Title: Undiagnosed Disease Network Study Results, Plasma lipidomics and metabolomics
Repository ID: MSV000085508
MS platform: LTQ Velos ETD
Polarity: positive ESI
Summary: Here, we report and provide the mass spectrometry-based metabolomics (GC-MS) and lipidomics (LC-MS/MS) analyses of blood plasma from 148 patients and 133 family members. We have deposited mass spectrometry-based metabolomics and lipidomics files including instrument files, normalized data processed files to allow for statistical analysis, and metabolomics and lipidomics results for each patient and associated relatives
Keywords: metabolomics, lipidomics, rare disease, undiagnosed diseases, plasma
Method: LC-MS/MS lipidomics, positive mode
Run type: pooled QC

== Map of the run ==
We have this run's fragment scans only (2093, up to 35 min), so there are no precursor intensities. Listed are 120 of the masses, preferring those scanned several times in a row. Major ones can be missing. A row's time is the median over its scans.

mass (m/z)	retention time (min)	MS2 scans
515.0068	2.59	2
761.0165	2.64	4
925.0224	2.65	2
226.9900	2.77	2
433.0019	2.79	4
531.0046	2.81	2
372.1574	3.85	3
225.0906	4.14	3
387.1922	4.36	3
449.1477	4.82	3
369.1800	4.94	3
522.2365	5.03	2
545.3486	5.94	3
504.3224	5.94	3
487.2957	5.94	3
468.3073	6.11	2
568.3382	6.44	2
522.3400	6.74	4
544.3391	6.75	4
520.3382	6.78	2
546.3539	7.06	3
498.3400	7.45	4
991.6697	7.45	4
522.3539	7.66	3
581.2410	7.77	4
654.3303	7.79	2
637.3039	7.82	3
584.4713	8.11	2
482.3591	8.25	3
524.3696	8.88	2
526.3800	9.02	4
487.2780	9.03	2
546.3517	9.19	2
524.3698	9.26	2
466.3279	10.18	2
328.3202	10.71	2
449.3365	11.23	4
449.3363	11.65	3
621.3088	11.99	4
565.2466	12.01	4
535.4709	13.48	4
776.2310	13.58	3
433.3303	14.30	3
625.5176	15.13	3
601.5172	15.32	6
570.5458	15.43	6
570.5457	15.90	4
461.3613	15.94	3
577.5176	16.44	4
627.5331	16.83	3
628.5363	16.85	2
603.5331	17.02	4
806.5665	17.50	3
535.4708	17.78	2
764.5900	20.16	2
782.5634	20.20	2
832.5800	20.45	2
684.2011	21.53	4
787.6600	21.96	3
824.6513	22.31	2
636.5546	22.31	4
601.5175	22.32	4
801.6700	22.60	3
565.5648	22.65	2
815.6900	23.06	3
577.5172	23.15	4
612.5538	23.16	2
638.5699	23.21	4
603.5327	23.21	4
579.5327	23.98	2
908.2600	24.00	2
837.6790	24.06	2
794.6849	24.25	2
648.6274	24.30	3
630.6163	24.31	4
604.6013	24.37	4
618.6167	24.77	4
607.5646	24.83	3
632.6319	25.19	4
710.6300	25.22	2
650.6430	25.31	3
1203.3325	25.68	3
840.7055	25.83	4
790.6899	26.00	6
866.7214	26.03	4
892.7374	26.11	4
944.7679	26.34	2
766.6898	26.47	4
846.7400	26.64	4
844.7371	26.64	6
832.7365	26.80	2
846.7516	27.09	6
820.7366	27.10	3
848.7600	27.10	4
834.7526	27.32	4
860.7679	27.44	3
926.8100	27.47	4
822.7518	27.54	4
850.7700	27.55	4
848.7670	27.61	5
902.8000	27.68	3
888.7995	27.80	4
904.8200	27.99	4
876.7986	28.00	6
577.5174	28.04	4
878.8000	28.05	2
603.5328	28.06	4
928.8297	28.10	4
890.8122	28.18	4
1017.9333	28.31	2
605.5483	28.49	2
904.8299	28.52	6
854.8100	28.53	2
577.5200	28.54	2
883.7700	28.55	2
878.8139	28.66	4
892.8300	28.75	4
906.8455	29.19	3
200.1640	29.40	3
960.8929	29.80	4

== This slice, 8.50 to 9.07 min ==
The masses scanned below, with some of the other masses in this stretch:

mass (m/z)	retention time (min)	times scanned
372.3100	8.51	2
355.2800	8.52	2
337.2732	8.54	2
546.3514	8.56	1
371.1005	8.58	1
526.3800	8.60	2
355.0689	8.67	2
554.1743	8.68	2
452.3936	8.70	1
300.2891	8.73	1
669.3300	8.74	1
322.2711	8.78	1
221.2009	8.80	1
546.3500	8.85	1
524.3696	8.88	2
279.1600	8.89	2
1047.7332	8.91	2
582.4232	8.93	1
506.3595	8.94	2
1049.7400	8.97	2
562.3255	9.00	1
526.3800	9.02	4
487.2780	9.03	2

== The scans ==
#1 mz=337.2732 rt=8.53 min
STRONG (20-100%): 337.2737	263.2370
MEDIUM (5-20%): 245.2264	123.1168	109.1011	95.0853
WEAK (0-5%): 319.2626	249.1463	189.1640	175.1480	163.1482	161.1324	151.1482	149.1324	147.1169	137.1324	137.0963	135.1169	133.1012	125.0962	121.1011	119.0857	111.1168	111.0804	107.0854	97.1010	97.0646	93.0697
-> A weak lead: MG 18:2, C21H38O4, [M+H-H2O]+.
Peaks:
- 93.0697 C7H9+
- 95.0853 C7H11+
- 97.0646 C6H9O+
- 97.1010 C7H13+
- 107.0854 C8H11+
- 109.1011 C8H13+
- 111.0804 C7H11O+
- 111.1168 C8H15+
- 119.0857 C9H11+
- 121.1011 C9H13+
- 123.1168 C9H15+
- 125.0962 C8H13O+
- 133.1012 C10H13+
- 135.1169 C10H15+
- 137.0963 C9H13O+
- 137.1324 C10H17+
- 147.1169 C11H15+
- 149.1324 C11H17+
- 151.1482 C11H19+
- 161.1324 C12H17+
- 163.1482 C12H19+
- 175.1480 C13H19+
- 189.1640 C14H21+
- 245.2264 C18H29+ loss of C3H8O3
- 263.2370 C18H31O+ loss of C3H6O2
- 319.2626 C21H35O2+ loss of H2O
- 337.2737 C21H37O3+ (precursor)

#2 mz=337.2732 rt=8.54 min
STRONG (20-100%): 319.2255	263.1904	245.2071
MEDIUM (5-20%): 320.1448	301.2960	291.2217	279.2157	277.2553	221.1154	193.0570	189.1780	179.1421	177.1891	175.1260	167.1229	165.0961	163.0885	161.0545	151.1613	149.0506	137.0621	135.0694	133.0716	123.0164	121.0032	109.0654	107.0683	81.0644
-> Composition C21H37O3+; not identified further. This scan alone may not settle the call. Some main peaks are unassigned, so the spectrum may be mixed.

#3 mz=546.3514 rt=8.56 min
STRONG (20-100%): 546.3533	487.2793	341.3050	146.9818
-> Likely the lipid LPC 18:0 (C26H54NO7P, [M+Na]+).
Peaks:
- 146.9818 C2H5NaO4P+
- 341.3050 C21H41O3+
- 487.2793 C23H45NaO7P+ loss of C3H9N
- 546.3533 C26H54NNaO7P+ (precursor)

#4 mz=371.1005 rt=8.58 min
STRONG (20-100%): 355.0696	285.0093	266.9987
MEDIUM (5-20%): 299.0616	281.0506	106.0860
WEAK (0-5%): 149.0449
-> Likely siloxane background ion. This scan alone may not settle the call.

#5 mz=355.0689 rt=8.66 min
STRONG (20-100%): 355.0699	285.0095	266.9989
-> Likely siloxane background ion.

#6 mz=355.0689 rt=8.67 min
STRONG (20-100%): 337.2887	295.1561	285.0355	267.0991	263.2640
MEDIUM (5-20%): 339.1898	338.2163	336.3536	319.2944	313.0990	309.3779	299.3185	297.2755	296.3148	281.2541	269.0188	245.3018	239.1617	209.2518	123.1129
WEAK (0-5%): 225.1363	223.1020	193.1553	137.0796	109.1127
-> Likely siloxane background ion. This scan alone may not settle the call.

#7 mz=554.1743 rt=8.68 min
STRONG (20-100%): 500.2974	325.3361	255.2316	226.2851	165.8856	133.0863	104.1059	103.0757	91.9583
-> By mass alone: 133.0863 C6H13O3+, 103.0757 C5H11O2+.

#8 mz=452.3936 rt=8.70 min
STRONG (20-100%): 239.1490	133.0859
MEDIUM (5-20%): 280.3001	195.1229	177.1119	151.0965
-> Tentatively CCCCCCCCCCCCCCOCCOCCOCCOCCOCCO or a related isomer (C24H50O6, [M+NH4]+). Class: Organooxygen compounds.
Peaks:
- 151.0965 C6H15O4+
- 195.1229 C8H19O5+
- 239.1490 C10H23O6+

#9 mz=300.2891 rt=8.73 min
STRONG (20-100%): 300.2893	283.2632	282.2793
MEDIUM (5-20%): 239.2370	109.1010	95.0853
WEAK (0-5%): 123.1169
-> [M+H]+ of C18H37NO2; probably Palmitoylethanolamide, CCCCCCCCCCCCCCCC(=O)NCCO or a near isomer.
Peaks:
- 95.0853 C7H11+
- 109.1010 C8H13+
- 123.1169 C9H15+
- 239.2370 C16H31O+ loss of C2H7NO
- 282.2793 C18H36NO+ loss of H2O
- 283.2632 C18H35O2+ loss of NH3
- 300.2893 C18H38NO2+ (precursor)

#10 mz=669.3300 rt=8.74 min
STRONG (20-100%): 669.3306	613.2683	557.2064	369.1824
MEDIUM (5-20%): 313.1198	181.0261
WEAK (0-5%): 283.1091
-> Neutral losses: C4H8 to 613.2683. Ranked ion formulas (unconfirmed): C34H55O9P2+ 0.32.

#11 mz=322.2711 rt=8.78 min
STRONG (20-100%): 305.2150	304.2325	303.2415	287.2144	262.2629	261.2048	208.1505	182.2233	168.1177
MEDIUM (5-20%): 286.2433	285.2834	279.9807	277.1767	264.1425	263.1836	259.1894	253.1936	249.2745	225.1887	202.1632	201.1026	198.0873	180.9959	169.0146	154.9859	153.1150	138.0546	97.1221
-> Elutes with scan 9, and together they fit one molecule, C18H37NO2, as [M+H]+ there and [M+Na]+ here. That would make the ion C18H37NNaO2+.

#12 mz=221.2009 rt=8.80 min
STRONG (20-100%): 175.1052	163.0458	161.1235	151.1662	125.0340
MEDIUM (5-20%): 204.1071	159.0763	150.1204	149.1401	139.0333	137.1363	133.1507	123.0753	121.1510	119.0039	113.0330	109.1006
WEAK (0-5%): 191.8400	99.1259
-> No confident match or formula.

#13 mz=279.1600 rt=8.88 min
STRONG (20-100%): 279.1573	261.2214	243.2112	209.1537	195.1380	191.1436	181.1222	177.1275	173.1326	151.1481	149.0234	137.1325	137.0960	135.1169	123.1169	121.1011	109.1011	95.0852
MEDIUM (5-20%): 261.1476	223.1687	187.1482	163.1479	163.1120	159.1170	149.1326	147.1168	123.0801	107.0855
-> By mass alone: 173.1326 C13H17+, 163.1479 C12H19+, 163.1120 C11H15O+, 159.1170 C12H15+, 151.1481 C11H19+, 149.1326 C11H17+, 147.1168 C11H15+, 137.1325 C10H17+, 137.0960 C9H13O+, 135.1169 C10H15+, 123.1169 C9H15+, 123.0801 C8H11O+, 121.1011 C9H13+, 109.1011 C8H13+, 107.0855 C8H11+, 95.0852 C7H11+.

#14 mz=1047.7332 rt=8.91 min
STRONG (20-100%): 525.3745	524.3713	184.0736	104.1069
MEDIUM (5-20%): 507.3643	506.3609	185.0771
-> Composition C52H109N2O14P2+; not identified further. Class: Glycerophospholipids.
Peaks:
- 104.1069 C5H14NO+
- 184.0736 C5H15NO4P+
- 506.3609 C26H53NO6P+

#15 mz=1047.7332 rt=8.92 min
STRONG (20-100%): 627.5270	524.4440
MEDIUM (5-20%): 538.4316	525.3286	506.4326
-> Composition C52H109N2O14P2+; not identified further. This scan alone may not settle the call. Some main peaks are unassigned, so the spectrum may be mixed.

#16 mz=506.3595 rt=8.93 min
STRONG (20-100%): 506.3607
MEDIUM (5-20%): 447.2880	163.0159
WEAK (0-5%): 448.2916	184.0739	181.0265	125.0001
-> Lipid LPC O-18:2 (C26H52NO6P, [M+H]+), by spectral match. Compound class: ether lysophosphatidylcholine.
Peaks:
- 125.0001 C2H6O4P+
- 163.0159 C5H8O4P+
- 181.0265 C5H10O5P+
- 184.0739 C5H15NO4P+
- 447.2880 C23H44O6P+ loss of C3H9N
- 506.3607 C26H53NO6P+ (precursor)

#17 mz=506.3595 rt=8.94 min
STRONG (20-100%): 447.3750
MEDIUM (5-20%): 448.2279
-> Ion formula probably C26H53NO6P+. This ion alone may not settle the call.

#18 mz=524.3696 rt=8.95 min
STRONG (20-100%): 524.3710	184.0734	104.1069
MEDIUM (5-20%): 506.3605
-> Level 3: LPC 18:0 | C26H54NO7P | [M+H]+. The spectrum gives chain length, not branching or attachment site.
Peaks:
- 104.1069 C5H14NO+
- 184.0734 C5H15NO4P+
- 506.3605 C26H53NO6P+ loss of H2O
- 524.3710 C26H55NO7P+ (precursor)

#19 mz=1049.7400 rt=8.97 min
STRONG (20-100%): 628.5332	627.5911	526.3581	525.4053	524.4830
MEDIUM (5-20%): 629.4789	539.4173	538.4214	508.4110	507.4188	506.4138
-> Ion formula probably C52H109N2O14P2+. What was isolated is the M+2 isotope of that ion.

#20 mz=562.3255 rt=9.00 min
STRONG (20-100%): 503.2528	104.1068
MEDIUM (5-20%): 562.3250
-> A weak lead: LPC 18:0, C26H54NO7P, [M+K]+.
Peaks:
- 104.1068 C5H14NO+
- 503.2528 C23H45KO7P+ loss of C3H9N
- 562.3250 C26H54KNO7P+ (precursor)

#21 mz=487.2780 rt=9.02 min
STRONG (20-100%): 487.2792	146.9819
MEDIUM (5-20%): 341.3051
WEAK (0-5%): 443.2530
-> C23H45NaO7P+; most likely C23H45O7P as [M+Na]+. No structure assigned.
Chance of each structure for C23H45O7P [M+Na]+:
- 19% CCCCCCCCCCCCCCCCCC(=O)OCC(O)COP1(=O)OCCO1 (in silico)
- 81% not listed
Peaks:
- 146.9819 C2H5NaO4P+
- 341.3051 C21H41O3+
- 443.2530 C21H41NaO6P+ loss of C2H4O
- 487.2792 C23H45NaO7P+ (precursor)

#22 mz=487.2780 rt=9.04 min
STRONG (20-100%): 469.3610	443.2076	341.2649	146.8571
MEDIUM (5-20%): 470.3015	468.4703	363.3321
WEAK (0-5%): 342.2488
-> Ion formula probably C23H45NaO7P+. This scan alone may not settle the call.

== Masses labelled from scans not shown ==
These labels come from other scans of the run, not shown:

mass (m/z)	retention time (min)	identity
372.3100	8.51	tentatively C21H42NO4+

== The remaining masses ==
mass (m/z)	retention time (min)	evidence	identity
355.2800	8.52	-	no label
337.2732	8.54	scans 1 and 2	tentatively MG 18:2, C21H38O4 [M+H-H2O]+
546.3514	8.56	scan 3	likely LPC 18:0, C26H54NO7P [M+Na]+
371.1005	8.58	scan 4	probably a siloxane background ion
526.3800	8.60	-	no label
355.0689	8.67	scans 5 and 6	probably a siloxane background ion
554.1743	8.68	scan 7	no label
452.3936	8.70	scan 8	tentatively CCCCCCCCCCCCCCOCCOCCOCCOCCOCCO or an isomer, C24H50O6 [M+NH4]+, usually a lab contaminant
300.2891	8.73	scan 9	likely Palmitoylethanolamide or an isomer, C18H37NO2 [M+H]+
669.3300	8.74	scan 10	no label
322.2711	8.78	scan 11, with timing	probably [M+Na]+ of the molecule that gives 300.2891 (likely Palmitoylethanolamide or an isomer)
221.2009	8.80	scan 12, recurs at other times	no label (perhaps background, or a peak's tail)
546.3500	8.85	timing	probably [M+Na]+ of the molecule that gives 524.3696 (LPC 18:0)
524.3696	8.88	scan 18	LPC 18:0, C26H54NO7P [M+H]+
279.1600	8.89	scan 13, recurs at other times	no label (perhaps background, or a peak's tail)
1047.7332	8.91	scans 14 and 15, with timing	probably [2M+H]+ of the molecule that gives 524.3696 (LPC 18:0)
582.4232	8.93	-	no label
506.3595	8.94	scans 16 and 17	putatively LPC O-18:2, C26H52NO6P [M+H]+
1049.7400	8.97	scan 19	perhaps an isotope peak of C52H109N2O14P2+
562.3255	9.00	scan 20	tentatively LPC 18:0, C26H54NO7P [M+K]+
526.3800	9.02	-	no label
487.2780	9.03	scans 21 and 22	probably C23H45O7P [M+Na]+

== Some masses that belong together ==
- At 8.73 min, 2 masses probably come from one molecule, likely Palmitoylethanolamide or an isomer (C18H37NO2): 300.2891 [M+H]+ and 322.2711 [M+Na]+.
- At 8.88 min, 3 masses probably come from one molecule, LPC 18:0 (C26H54NO7P): 524.3696 [M+H]+, 546.3500 [M+Na]+ and 1047.7332 [2M+H]+.